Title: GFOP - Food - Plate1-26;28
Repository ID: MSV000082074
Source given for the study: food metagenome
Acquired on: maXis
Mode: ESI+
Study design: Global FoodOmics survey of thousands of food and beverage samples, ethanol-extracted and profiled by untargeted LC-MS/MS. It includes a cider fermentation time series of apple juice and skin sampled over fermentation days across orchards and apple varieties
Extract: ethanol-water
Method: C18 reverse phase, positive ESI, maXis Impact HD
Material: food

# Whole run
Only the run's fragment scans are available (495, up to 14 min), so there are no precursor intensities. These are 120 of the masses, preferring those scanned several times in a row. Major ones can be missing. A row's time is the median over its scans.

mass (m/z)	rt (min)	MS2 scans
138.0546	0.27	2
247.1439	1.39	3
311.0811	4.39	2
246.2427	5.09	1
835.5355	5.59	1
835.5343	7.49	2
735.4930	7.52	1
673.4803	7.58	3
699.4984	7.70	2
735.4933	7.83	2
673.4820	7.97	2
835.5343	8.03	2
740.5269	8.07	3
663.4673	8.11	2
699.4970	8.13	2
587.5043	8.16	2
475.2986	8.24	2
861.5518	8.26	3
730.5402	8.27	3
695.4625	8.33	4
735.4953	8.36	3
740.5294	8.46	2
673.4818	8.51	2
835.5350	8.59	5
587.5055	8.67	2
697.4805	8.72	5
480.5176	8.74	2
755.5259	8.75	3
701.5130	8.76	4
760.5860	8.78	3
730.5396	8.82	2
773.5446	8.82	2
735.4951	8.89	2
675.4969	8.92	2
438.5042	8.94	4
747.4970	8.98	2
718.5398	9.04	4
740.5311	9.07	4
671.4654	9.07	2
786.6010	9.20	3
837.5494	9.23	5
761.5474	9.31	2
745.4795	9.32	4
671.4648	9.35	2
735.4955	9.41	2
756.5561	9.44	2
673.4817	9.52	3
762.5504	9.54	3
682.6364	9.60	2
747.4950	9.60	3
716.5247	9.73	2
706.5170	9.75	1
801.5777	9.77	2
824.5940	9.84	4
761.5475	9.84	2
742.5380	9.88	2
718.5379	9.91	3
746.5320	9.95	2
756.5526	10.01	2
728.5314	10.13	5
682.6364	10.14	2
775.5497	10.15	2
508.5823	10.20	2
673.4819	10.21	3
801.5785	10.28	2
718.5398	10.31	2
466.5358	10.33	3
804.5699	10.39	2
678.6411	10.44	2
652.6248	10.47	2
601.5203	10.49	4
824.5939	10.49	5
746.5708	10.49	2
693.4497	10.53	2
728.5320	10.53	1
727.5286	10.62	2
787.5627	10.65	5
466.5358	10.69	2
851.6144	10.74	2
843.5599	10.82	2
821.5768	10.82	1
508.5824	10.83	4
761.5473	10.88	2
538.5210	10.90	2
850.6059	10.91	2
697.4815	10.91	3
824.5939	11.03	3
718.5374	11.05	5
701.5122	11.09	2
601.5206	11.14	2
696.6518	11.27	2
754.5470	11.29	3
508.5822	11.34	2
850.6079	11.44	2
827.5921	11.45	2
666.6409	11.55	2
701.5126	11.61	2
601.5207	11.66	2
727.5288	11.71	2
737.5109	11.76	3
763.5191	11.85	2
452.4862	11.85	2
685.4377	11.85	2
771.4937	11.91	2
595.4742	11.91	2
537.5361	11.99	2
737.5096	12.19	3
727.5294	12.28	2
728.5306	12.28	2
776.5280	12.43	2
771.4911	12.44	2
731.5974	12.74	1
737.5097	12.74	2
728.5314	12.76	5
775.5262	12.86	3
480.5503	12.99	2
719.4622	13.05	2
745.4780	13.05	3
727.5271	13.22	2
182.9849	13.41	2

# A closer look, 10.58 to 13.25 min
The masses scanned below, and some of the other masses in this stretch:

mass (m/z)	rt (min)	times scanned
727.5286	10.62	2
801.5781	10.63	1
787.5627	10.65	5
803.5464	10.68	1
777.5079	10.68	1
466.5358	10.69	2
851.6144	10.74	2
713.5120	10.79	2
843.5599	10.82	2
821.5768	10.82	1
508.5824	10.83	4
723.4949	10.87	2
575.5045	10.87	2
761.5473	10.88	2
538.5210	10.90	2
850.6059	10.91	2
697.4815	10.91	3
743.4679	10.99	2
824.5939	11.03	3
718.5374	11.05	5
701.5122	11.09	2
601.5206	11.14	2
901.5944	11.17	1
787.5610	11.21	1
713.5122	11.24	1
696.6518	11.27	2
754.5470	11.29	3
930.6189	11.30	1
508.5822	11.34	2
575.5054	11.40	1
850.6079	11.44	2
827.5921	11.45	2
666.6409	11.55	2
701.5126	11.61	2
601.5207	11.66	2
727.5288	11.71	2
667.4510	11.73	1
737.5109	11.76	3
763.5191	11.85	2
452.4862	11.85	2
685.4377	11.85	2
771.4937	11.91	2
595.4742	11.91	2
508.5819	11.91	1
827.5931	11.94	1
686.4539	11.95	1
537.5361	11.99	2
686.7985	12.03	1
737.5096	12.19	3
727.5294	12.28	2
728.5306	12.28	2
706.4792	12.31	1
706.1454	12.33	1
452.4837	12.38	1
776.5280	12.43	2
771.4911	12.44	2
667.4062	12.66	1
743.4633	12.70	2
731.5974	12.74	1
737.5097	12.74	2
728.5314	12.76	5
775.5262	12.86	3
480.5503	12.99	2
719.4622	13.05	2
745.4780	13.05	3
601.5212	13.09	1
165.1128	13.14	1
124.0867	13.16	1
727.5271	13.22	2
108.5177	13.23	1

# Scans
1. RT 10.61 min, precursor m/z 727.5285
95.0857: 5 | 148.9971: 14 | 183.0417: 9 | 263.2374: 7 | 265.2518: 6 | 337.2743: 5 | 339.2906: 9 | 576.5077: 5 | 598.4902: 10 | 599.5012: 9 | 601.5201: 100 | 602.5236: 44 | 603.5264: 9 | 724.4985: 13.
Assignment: [M+H]+ of C41H75O8P; a weak lead is CCCCCC=CCC=CCCCCCCCC(=O)OC(COC(=O)CCCCCCCC=CCCCCCCCC)COP(=O)(O)OCC or something close to it. (p = 0.61).
Fragment ions:
  95.0857 C7H11+
  263.2374 C18H31O+
  265.2518 C18H33O+
  337.2743 C21H37O3+
  339.2906 C21H39O3+
  599.5012 C39H67O4+
  601.5201 C39H69O4+

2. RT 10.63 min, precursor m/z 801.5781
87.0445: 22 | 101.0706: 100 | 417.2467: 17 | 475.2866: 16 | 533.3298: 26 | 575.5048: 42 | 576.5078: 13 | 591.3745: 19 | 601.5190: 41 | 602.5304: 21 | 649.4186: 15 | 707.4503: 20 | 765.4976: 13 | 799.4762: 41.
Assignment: By mass alone: 101.0706 C4H9N2O+, 87.0445 C4H7O2+.

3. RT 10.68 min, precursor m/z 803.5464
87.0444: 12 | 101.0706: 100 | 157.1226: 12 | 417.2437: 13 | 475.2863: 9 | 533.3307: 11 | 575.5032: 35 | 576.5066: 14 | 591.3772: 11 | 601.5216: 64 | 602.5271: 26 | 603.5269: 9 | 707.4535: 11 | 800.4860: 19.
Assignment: By mass alone: 157.1226 C9H17O2+, 101.0706 C4H9N2O+, 87.0444 C4H7O2+.

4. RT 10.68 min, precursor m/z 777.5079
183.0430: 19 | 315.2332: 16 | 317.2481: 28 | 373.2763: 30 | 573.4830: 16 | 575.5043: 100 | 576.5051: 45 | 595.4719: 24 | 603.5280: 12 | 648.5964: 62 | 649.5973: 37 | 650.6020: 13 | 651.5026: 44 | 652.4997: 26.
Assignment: Ion formula probably C44H74O9P+.
Fragment ions:
  315.2332 C21H31O2+
  317.2481 C21H33O2+
  575.5043 C37H67O4+
  652.4997 C42H69O3P+•

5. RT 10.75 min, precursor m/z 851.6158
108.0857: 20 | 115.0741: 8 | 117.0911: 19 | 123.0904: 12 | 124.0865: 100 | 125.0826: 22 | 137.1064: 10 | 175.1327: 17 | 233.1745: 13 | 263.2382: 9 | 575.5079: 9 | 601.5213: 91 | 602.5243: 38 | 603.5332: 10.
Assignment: By mass alone: 124.0865 C6H10N3+.

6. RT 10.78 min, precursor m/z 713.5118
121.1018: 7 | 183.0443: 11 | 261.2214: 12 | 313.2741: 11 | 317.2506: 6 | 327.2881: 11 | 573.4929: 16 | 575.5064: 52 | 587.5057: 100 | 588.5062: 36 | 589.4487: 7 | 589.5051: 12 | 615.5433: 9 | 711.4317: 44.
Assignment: C40H74O8P+; most likely C40H73O8P as [M+H]+. No structure assigned. (p = 0.91). Class: Glycerophospholipids. This scan alone may not settle the call.
Candidates for C40H73O8P [M+H]+, with the chance of each:
  CCC=CCC=CCC=CCCCCCCCC(=O)OC(COC(=O)CCCCCCCCCCCCCCCC)COP(=O)(O)OCC 43%
  CCC=CCC=CCC=CCCCCCCCC(=O)OCC(COP(=O)(O)OCC)OC(=O)CCCCCCCCCCCCCCCC (in silico) 3%
  not listed 54%
Fragment ions:
  121.1018 C9H13+
  261.2214 C18H29O+
  313.2741 C19H37O3+
  327.2881 C20H39O3+
  575.5064 C37H67O4+
  587.5057 C38H67O4+

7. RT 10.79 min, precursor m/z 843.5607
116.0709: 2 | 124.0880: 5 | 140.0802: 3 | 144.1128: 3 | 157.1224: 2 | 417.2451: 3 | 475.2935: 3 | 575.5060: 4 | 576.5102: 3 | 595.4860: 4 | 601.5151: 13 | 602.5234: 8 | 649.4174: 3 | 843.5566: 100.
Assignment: By mass alone: 116.0709 C5H10NO2+.

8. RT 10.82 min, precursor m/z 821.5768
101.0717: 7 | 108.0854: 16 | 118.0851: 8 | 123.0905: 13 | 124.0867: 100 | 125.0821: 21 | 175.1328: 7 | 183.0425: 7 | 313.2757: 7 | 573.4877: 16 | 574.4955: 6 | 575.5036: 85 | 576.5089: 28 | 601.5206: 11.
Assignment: Ion formula probably C44H83N2NaO8P+. This ion alone may not settle the call. (p = 0.66).
Fragment ions:
  101.0717 C4H9N2O+
  175.1328 C9H19O3+

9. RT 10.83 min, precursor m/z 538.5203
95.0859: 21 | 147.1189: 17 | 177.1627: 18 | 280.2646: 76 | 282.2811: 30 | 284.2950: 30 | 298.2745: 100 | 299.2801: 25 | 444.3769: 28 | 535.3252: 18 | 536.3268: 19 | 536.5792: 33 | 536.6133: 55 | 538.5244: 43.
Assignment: Probably Cer 34:1;O2, C34H67NO3, as [M+H]+. This scan alone may not settle the call. (p = 0.71).
Fragment ions:
  95.0859 C7H11+
  177.1627 C13H21+
  280.2646 C18H34NO+
  284.2950 C18H38NO+
  298.2745 C18H36NO2+
  538.5244 precursor

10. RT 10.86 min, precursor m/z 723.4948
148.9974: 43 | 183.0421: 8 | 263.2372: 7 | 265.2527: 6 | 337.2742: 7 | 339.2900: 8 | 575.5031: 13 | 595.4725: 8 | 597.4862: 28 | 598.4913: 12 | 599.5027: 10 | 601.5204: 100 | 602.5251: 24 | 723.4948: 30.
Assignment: C39H73NaO8P+; most likely C39H73O8P as [M+Na]+. No structure assigned. (p = 0.83). Class: Glycerophospholipids.
Fragment ions:
  148.9974 C2H7NaO4P+
  263.2372 C18H31O+
  265.2527 C18H33O+
  337.2742 C21H37O3+
  339.2900 C21H39O3+
  599.5027 C37H68NaO4+
  601.5204 C37H70NaO4+
  723.4948 precursor

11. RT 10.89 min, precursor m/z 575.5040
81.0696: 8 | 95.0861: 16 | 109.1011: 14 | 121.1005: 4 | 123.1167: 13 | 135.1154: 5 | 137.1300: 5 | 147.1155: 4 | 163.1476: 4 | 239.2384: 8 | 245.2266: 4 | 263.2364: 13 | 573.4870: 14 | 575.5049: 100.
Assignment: Ion formula probably C37H67O4+. (p = 0.56).
Fragment ions:
  81.0696 C6H9+
  95.0861 C7H11+
  109.1011 C8H13+
  121.1005 C9H13+
  123.1167 C9H15+
  163.1476 C12H19+
  239.2384 C16H31O+
  245.2266 C18H29+
  263.2364 C18H31O+
  575.5049 precursor

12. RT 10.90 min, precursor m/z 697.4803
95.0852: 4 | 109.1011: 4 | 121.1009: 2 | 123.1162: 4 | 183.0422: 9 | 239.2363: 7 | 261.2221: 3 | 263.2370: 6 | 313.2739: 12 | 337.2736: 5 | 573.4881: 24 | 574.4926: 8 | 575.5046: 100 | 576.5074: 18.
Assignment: C39H70O8P+; most likely C39H69O8P as [M+H]+. No structure assigned. (p = 0.87). Class: Glycerophospholipids. This scan alone may not settle the call.
Fragment ions:
  95.0852 C7H11+
  239.2363 C16H31O+
  263.2370 C18H31O+
  313.2739 C19H37O3+
  337.2736 C21H37O3+
  573.4881 C37H65O4+
  575.5046 C37H67O4+

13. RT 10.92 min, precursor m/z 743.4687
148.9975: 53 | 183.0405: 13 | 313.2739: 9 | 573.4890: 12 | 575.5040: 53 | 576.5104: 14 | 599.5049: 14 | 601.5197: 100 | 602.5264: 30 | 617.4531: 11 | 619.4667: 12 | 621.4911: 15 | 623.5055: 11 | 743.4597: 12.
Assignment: C41H69NaO8P+; most likely C41H69O8P as [M+Na]+. No structure assigned. (p = 0.88). Class: Glycerophospholipids.
Candidates for C41H69O8P [M+Na]+, with the chance of each:
  CCC=CCC=CCC=CCCCCCCCC(=O)OCC(COP(=O)(O)OCC)OC(=O)CCCCCCCC=CCC=CCC=CCC 18%
  CCC=CCC=CCC=CCCCCCCCCCC(=O)OC(COC(=O)CCCCCC=CCC=CCC=CCC)COP(=O)(O)OCC 15%
  not listed 67%
Fragment ions:
  148.9975 C2H7NaO4P+
  313.2739 C19H37O3+
  601.5197 C39H69O4+
  619.4667 C39H64NaO4+
  743.4597 precursor

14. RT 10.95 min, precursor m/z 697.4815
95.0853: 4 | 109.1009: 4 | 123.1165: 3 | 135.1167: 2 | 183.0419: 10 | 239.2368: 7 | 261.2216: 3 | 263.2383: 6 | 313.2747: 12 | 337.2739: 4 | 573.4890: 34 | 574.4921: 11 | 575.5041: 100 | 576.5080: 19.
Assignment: C39H70O8P+; most likely C39H69O8P as [M+H]+. No structure assigned. (p = 0.88). Class: Glycerophospholipids. This scan alone may not settle the call.
Fragment ions:
  109.1009 C8H13+
  239.2368 C16H31O+
  263.2383 C18H31O+
  313.2747 C19H37O3+
  337.2739 C21H37O3+
  573.4890 C37H65O4+
  575.5041 C37H67O4+

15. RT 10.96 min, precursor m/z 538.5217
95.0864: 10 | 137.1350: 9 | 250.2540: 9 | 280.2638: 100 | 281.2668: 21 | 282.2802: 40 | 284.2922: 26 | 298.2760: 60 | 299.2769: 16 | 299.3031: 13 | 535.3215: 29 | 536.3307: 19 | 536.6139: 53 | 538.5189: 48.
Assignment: Tentatively the lipid Cer 34:1;O2 (C34H67NO3, [M+H]+). This scan alone may not settle the call. (p = 0.63).
Fragment ions:
  95.0864 C7H11+
  250.2540 C17H32N+
  280.2638 C18H34NO+
  282.2802 C18H36NO+
  298.2760 C18H36NO2+
  538.5189 precursor

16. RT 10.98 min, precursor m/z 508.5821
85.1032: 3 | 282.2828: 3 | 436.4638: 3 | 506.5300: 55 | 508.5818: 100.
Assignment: Ion formula probably C35H74N+.

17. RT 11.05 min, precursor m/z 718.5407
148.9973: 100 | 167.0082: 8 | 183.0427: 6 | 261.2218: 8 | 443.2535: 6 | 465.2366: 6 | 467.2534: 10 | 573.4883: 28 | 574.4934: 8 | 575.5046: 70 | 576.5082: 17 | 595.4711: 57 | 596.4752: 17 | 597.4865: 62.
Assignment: Ion formula probably C39H77NO8P+. This scan alone may not settle the call. (p = 0.69).
Fragment ions:
  261.2218 C18H29O+
  573.4883 C37H65O4+
  575.5046 C37H67O4+
  595.4711 C32H68O7P+
  597.4865 C32H70O7P+

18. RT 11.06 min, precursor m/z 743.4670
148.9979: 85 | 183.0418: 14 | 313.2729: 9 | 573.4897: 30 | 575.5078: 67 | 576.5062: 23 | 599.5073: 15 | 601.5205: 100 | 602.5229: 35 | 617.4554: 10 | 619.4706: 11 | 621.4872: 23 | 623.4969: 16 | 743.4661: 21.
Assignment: C41H69NaO8P+; most likely C41H69O8P as [M+Na]+. No structure assigned. (p = 0.89). Class: Glycerophospholipids.
Candidates for C41H69O8P [M+Na]+, with the chance of each:
  CCC=CCC=CCC=CCCCCCCCC(=O)OCC(COP(=O)(O)OCC)OC(=O)CCCCCCCC=CCC=CCC=CCC 18%
  CCC=CCC=CCC=CCCCCCCCCCC(=O)OC(COC(=O)CCCCCC=CCC=CCC=CCC)COP(=O)(O)OCC 15%
  not listed 67%
Fragment ions:
  148.9979 C2H7NaO4P+
  313.2729 C19H37O3+
  573.4897 C37H65O4+
  599.5073 C39H67O4+
  601.5205 C39H69O4+
  619.4706 C39H64NaO4+
  621.4872 C39H66NaO4+
  623.4969 C39H68NaO4+
  743.4661 precursor

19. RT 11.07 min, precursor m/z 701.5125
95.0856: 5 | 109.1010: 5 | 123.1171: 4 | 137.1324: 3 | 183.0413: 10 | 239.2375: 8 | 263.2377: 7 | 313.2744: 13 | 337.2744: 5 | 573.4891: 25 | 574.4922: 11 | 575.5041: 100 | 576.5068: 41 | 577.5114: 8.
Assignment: [M+H]+ of C39H73O8P; a weak lead is 1-palmitoyl-2-linoleoyl-glycero-3-phosphoethanol, CCCCCC=CCC=CCCCCCCCC(=O)OC(COC(=O)CCCCCCCCCCCCCCC)COP(=O)(O)OCC or something close to it. (p = 0.56). Class: Glycerophospholipids.
Fragment ions:
  95.0856 C7H11+
  109.1010 C8H13+
  123.1171 C9H15+
  239.2375 C16H31O+
  263.2377 C18H31O+
  313.2744 C19H37O3+
  337.2744 C21H37O3+
  573.4891 C37H65O4+
  575.5041 C37H67O4+

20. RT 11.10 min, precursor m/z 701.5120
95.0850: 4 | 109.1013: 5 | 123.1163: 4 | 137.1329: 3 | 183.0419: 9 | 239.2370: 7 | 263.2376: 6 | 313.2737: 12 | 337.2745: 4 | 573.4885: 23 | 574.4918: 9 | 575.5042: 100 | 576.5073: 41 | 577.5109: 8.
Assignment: [M+H]+ of C39H73O8P; a weak lead is 1-palmitoyl-2-linoleoyl-glycero-3-phosphoethanol, CCCCCC=CCC=CCCCCCCCC(=O)OC(COC(=O)CCCCCCCCCCCCCCC)COP(=O)(O)OCC or something close to it. (p = 0.56). Class: Glycerophospholipids.
Fragment ions:
  95.0850 C7H11+
  109.1013 C8H13+
  239.2370 C16H31O+
  263.2376 C18H31O+
  313.2737 C19H37O3+
  337.2745 C21H37O3+
  573.4885 C37H65O4+
  575.5042 C37H67O4+

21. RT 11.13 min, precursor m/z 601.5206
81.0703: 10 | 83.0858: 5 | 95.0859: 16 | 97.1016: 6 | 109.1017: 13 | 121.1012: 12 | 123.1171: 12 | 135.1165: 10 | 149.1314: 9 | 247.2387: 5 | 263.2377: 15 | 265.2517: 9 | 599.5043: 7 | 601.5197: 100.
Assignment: C39H69O4+; most likely C39H70O5 as [M+H-H2O]+. No structure assigned. (p = 0.81).
Fragment ions:
  81.0703 C6H9+
  83.0858 C6H11+
  95.0859 C7H11+
  97.1016 C7H13+
  109.1017 C8H13+
  121.1012 C9H13+
  123.1171 C9H15+
  135.1165 C10H15+
  149.1314 C11H17+
  263.2377 C18H31O+
  265.2517 C18H33O+
  601.5197 precursor

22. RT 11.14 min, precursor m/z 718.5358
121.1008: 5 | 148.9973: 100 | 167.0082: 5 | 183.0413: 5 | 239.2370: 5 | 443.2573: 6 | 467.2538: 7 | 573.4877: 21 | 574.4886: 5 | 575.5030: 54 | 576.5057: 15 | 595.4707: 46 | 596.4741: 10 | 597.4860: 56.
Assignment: Comes out with scan 19, and together they fit one molecule, C39H73O8P, as [M+H]+ there and [M+NH4]+ here. So this ion is probably C39H77NO8P+.
Fragment ions:
  121.1008 C9H13+
  239.2370 C16H31O+
  573.4877 C37H65O4+
  575.5030 C37H67O4+
  595.4707 C32H68O7P+
  597.4860 C32H70O7P+

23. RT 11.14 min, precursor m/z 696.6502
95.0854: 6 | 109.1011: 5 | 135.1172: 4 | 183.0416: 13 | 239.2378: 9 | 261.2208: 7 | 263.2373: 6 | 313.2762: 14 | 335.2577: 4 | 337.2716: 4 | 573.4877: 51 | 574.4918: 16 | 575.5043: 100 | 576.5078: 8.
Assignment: Ion formula probably C43H86NO5+. Much of the strong signal is not assigned to this ion.

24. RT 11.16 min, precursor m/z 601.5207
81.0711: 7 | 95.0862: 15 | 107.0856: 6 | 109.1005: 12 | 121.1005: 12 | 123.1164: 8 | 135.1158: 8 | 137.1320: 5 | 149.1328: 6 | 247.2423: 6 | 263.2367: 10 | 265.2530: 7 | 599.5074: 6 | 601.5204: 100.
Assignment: C39H69O4+; most likely C39H70O5 as [M+H-H2O]+. No structure assigned. (p = 0.81).
Fragment ions:
  95.0862 C7H11+
  107.0856 C8H11+
  109.1005 C8H13+
  121.1005 C9H13+
  123.1164 C9H15+
  135.1158 C10H15+
  137.1320 C10H17+
  149.1328 C11H17+
  247.2423 C18H31+
  263.2367 C18H31O+
  265.2530 C18H33O+
  601.5204 precursor

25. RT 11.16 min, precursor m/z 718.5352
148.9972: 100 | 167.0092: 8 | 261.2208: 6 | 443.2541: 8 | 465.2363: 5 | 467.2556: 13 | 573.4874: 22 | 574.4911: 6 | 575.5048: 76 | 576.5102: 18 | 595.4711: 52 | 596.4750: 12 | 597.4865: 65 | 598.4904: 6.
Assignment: Elutes with scan 19, and together they fit one molecule, C39H73O8P, as [M+H]+ there and [M+NH4]+ here. That would make the ion C39H77NO8P+.
Fragment ions:
  167.0092 C4H8O5P+
  261.2208 C18H29O+
  573.4874 C37H65O4+
  575.5048 C37H67O4+
  595.4711 C32H68O7P+
  597.4865 C32H70O7P+

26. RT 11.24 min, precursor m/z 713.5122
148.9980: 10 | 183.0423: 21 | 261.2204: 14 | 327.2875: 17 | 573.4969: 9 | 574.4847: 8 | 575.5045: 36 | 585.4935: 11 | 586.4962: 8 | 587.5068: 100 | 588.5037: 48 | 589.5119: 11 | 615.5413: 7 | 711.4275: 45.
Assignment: C40H74O8P+; most likely C40H73O8P as [M+H]+. No structure assigned. (p = 0.95). Class: Glycerophospholipids.
Fragment ions:
  261.2204 C18H29O+
  327.2875 C20H39O3+
  573.4969 C34H70O4P+
  575.5045 C37H67O4+
  587.5068 C38H67O4+

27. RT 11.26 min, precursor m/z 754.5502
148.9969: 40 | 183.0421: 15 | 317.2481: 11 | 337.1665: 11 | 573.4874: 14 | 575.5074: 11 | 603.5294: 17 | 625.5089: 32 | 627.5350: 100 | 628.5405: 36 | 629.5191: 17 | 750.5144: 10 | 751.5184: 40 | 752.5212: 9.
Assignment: Neutral losses: C5H7NO3 to 625.5089.

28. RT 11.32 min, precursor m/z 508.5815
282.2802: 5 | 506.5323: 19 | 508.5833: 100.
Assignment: Ion formula probably C35H74N+. This scan alone may not settle the call.

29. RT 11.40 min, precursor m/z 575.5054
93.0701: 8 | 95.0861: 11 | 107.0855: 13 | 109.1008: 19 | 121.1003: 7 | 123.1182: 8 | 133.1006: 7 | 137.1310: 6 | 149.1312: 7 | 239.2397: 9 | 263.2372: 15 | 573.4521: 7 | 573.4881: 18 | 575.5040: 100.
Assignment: Ion formula probably C37H67O4+. (p = 0.56).
Fragment ions:
  93.0701 C7H9+
  95.0861 C7H11+
  107.0855 C8H11+
  109.1008 C8H13+
  121.1003 C9H13+
  133.1006 C10H13+
  263.2372 C18H31O+
  575.5040 precursor

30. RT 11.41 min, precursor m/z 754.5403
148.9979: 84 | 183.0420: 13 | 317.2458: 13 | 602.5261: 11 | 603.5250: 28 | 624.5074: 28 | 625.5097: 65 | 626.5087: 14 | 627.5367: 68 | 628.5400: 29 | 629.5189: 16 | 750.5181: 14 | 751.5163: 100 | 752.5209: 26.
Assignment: The ion is C42H77NO8P+. This scan alone may not settle the call.

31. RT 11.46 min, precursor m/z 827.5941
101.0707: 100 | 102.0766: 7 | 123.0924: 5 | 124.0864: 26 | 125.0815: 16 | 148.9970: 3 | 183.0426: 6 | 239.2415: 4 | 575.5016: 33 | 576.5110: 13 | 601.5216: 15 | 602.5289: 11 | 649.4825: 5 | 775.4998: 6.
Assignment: By mass alone: 125.0815 C5H9N4+, 124.0864 C6H10N3+, 123.0924 C7H11N2+, 101.0707 C4H9N2O+.

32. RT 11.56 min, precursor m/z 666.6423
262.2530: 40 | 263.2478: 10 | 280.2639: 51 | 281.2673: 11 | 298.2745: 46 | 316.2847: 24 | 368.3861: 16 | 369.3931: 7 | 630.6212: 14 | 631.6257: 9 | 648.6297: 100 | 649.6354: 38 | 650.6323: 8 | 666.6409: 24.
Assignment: Tentatively the lipid Cer 42:1;O3 (C42H83NO4, [M+H]+). (p = 0.53).
Fragment ions:
  262.2530 C18H32N+
  280.2639 C18H34NO+
  298.2745 C18H36NO2+
  316.2847 C18H38NO3+
  368.3861 C24H50NO+
  630.6212 C42H80NO2+ loss of 2 H2O
  648.6297 C42H82NO3+ loss of H2O
  666.6409 precursor

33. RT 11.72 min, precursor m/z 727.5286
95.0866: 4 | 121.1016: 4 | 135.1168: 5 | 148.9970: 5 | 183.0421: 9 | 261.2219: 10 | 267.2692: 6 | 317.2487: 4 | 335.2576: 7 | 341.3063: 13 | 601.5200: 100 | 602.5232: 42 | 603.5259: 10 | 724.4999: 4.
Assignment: C41H76O8P+; most likely C41H75O8P as [M+H]+. No structure assigned. (p = 0.93). Class: Glycerophospholipids.
Fragment ions:
  121.1016 C9H13+
  135.1168 C10H15+
  261.2219 C18H29O+
  267.2692 C18H35O+
  335.2576 C21H35O3+
  341.3063 C21H41O3+
  601.5200 C39H69O4+

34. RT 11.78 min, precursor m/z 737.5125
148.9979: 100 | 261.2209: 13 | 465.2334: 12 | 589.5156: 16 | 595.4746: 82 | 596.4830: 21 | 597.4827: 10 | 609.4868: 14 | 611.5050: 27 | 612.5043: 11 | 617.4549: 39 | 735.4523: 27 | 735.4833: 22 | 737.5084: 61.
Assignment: C40H75NaO8P+; most likely C40H75O8P as [M+Na]+. No structure assigned. (p = 0.96). Class: Glycerophospholipids.
Candidates for C40H75O8P [M+Na]+, with the chance of each:
  CCCCCC=CCC=CCCCCCCCC(=O)OC(COC(=O)CCCCCCCCCCCCCCCC)COP(=O)(O)OCC 12%
  CCCCCC=CCC=CCCCCCCCCCC(=O)OC(COC(=O)CCCCCCCCCCCCCC)COP(=O)(O)OCC 7%
  CCCCCCC=CCC=CCCCCCCCC(=O)OC(COC(=O)CCCCCCCCCCCCCCC)COP(=O)(O)OCC 6%
  CCCC=CCCCCCCCC(=O)OCC(COP(=O)(O)OCC)OC(=O)CCCCCCCCCCCC=CCCCCCCCC 4%
  not listed 71%
Fragment ions:
  148.9979 C2H7NaO4P+
  261.2209 C18H29O+
  595.4746 C39H63O4+
  596.4830 C39H64O4+•
  737.5084 precursor

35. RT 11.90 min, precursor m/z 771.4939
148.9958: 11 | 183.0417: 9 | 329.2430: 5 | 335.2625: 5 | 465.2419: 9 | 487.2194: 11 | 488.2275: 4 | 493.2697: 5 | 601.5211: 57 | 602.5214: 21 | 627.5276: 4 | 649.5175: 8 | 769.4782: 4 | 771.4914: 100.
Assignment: Ion formula probably C43H73NaO8P+. This ion alone may not settle the call. (p = 0.75).
Fragment ions:
  329.2430 C20H34NaO2+
  465.2419 C25H38O6P+
  487.2194 C25H37NaO6P+
  601.5211 C39H69O4+
  649.5175 C41H70NaO4+
  771.4914 precursor

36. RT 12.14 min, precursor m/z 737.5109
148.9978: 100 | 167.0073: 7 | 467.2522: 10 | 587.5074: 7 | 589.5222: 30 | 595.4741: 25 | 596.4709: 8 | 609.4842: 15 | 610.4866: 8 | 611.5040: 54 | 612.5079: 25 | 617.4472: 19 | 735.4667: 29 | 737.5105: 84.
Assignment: [M+Na]+ of C40H75O8P; a weak lead is CCCCCC=CCC=CCCCCCCCCCCCC(=O)OC(COC(=O)CCCCCCCCCCCC)COP(=O)(O)OCC or something close to it. (p = 0.52). Class: Glycerophospholipids.
Fragment ions:
  148.9978 C2H7NaO4P+
  167.0073 C2H9NaO5P+
  467.2522 C23H41NaO6P+
  589.5222 C38H69O4+
  595.4741 C39H63O4+
  737.5105 precursor

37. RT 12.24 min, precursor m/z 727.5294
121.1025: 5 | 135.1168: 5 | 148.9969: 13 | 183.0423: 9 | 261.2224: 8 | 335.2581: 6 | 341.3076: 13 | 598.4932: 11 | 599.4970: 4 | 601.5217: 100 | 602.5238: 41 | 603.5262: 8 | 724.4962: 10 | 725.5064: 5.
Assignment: C41H76O8P+; most likely C41H75O8P as [M+H]+. No structure assigned. (p = 0.93). Class: Glycerophospholipids.
Fragment ions:
  135.1168 C10H15+
  261.2224 C18H29O+
  335.2581 C21H35O3+
  598.4932 C39H66O4+•
  601.5217 C39H69O4+

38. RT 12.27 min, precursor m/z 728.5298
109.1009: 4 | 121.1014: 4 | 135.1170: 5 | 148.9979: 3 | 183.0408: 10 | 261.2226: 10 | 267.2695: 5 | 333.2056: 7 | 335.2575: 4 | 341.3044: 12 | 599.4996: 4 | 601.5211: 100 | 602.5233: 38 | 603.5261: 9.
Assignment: C41H76O8P+; most likely C41H75O8P as [M+H]+. No structure assigned. What was isolated is the M+1 isotope of that ion. (p = 0.75)

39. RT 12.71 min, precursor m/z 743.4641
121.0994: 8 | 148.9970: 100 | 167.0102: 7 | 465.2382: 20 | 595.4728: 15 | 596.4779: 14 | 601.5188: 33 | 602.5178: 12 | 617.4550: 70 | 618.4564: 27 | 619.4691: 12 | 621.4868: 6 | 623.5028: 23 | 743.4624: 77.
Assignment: C41H69NaO8P+; most likely C41H69O8P as [M+Na]+. No structure assigned. (p = 0.94). Class: Glycerophospholipids.
Candidates for C41H69O8P [M+Na]+, with the chance of each:
  CCC=CCC=CCC=CCCCCCCCC(=O)OCC(COP(=O)(O)OCC)OC(=O)CCCCCCCC=CCC=CCC=CCC 52%
  CCC=CCC=CCC=CCCCCCCCCCC(=O)OC(COC(=O)CCCCCC=CCC=CCC=CCC)COP(=O)(O)OCC 11%
  not listed 37%
Fragment ions:
  148.9970 C2H7NaO4P+
  601.5188 C39H69O4+
  619.4691 C39H64NaO4+
  621.4868 C39H66NaO4+
  623.5028 C39H68NaO4+
  743.4624 precursor

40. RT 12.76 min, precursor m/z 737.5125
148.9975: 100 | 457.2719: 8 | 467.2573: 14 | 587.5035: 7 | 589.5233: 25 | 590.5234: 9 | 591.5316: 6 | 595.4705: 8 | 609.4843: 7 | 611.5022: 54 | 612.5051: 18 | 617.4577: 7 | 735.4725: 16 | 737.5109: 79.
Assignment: [M+Na]+ of C40H75O8P; a weak lead is CCCCCC=CCC=CCCCCCCCCCCCC(=O)OC(COC(=O)CCCCCCCCCCCC)COP(=O)(O)OCC or something close to it. (p = 0.53). Class: Glycerophospholipids.
Fragment ions:
  148.9975 C2H7NaO4P+
  457.2719 C24H42O6P+
  737.5109 precursor

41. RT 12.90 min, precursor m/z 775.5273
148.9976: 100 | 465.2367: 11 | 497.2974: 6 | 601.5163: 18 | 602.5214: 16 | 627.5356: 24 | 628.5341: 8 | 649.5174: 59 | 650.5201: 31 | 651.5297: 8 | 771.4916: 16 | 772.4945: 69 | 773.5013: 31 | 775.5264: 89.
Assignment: C43H77NaO8P+; most likely C43H77O8P as [M+Na]+. No structure assigned. (p = 0.94). Class: Glycerophospholipids.
Candidates for C43H77O8P [M+Na]+, with the chance of each:
  CCC=CCC=CCC=CCCCCCCCC(=O)OC(COC(=O)CCCCCCCCCC=CCCCCCCCC)COP(=O)(O)OCC 14%
  CCC=CCC=CCC=CCCCCCCCC(=O)OCC(COP(=O)(O)OCC)OC(=O)CCCCCCCCCC=CCCCCCCCC (in silico) 4%
  not listed 82%
Fragment ions:
  148.9976 C2H7NaO4P+
  497.2974 C25H47NaO6P+
  651.5297 C41H72NaO4+
  775.5264 precursor

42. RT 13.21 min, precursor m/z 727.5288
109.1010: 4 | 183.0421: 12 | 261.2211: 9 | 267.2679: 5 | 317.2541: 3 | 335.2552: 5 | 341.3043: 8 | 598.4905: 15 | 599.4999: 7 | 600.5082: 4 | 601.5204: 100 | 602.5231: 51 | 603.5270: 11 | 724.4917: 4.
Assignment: C41H76O8P+; most likely C41H75O8P as [M+H]+. No structure assigned. (p = 0.94). Class: Glycerophospholipids.
Fragment ions:
  109.1010 C8H13+
  261.2211 C18H29O+
  267.2679 C18H35O+
  341.3043 C21H41O3+
  599.4999 C39H67O4+
  601.5204 C39H69O4+
  602.5231 C39H70O4+•

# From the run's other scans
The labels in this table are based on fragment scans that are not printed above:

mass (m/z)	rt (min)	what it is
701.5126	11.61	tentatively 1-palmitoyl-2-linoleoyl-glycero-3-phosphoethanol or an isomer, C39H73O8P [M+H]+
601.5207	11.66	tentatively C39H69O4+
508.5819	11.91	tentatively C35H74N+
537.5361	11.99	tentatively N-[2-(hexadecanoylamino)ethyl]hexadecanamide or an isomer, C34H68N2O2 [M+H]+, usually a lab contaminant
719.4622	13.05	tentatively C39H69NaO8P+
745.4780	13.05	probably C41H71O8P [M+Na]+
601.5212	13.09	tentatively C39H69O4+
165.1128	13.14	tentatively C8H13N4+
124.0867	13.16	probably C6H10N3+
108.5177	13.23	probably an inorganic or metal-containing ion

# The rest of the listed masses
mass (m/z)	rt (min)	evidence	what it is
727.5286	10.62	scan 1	tentatively CCCCCC=CCC=CCCCCCCCC(=O)OC(COC(=O)CCCCCCCC=CCCCCCCCC)COP(=O)(O)OCC or an isomer, C41H75O8P [M+H]+
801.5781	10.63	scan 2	no label
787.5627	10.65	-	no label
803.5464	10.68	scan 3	no label
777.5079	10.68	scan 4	tentatively C44H74O9P+
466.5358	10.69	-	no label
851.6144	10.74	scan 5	no label
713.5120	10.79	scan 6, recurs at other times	probably C40H73O8P [M+H]+ (perhaps background, or a peak's tail)
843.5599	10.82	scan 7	no label
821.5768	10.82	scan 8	tentatively C44H83N2NaO8P+
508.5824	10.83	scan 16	tentatively C35H74N+
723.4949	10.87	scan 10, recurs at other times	probably C39H73O8P [M+Na]+ (perhaps background, or a peak's tail)
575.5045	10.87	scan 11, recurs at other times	tentatively C37H67O4+ (perhaps background, or a peak's tail)
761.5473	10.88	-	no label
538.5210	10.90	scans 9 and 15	likely Cer 34:1;O2, C34H67NO3 [M+H]+
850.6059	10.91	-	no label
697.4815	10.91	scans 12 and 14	probably C39H69O8P [M+H]+
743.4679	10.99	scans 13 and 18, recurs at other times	probably C41H69O8P [M+Na]+ (perhaps background, or a peak's tail)
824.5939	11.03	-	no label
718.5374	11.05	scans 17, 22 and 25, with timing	probably [M+NH4]+ of the molecule that gives 701.5122 (C39H73O8P)
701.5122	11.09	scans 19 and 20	tentatively 1-palmitoyl-2-linoleoyl-glycero-3-phosphoethanol or an isomer, C39H73O8P [M+H]+
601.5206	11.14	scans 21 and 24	probably C39H70O5 [M+H-H2O]+
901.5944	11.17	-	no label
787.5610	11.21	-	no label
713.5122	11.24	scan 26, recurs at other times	probably C40H73O8P [M+H]+ (perhaps background, or a peak's tail)
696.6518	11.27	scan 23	tentatively C43H86NO5+ (the spectrum may be mixed)
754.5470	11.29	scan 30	probably C42H77NO8P+
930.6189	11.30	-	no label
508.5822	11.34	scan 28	tentatively C35H74N+
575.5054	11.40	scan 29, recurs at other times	tentatively C37H67O4+ (perhaps background, or a peak's tail)
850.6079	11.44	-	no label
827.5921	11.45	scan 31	no label
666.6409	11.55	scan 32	tentatively Cer 42:1;O3, C42H83NO4 [M+H]+
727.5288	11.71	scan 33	probably C41H75O8P [M+H]+
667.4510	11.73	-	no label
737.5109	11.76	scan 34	probably C40H75O8P [M+Na]+
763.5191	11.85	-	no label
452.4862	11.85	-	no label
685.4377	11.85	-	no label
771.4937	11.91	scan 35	tentatively C43H73NaO8P+
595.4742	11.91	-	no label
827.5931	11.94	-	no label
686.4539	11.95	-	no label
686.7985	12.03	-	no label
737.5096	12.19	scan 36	tentatively CCCCCC=CCC=CCCCCCCCCCCCC(=O)OC(COC(=O)CCCCCCCCCCCC)COP(=O)(O)OCC or an isomer, C40H75O8P [M+Na]+
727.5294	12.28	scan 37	probably C41H75O8P [M+H]+
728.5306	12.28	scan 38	perhaps an isotope peak of C41H76O8P+
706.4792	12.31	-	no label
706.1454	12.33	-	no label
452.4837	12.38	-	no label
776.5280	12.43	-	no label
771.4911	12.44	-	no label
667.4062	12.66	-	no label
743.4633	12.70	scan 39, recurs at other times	probably C41H69O8P [M+Na]+ (perhaps background, or a peak's tail)
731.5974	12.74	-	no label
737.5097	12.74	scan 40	tentatively CCCCCC=CCC=CCCCCCCCCCCCC(=O)OC(COC(=O)CCCCCCCCCCCC)COP(=O)(O)OCC or an isomer, C40H75O8P [M+Na]+
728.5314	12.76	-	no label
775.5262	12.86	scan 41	probably C43H77O8P [M+Na]+
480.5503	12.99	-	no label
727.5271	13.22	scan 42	probably C41H75O8P [M+H]+

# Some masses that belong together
- At 11.09 min, 2 masses probably come from one molecule, tentatively 1-palmitoyl-2-linoleoyl-glycero-3-phosphoethanol or an isomer (C39H73O8P): 701.5122 [M+H]+ and 718.5374 [M+NH4]+.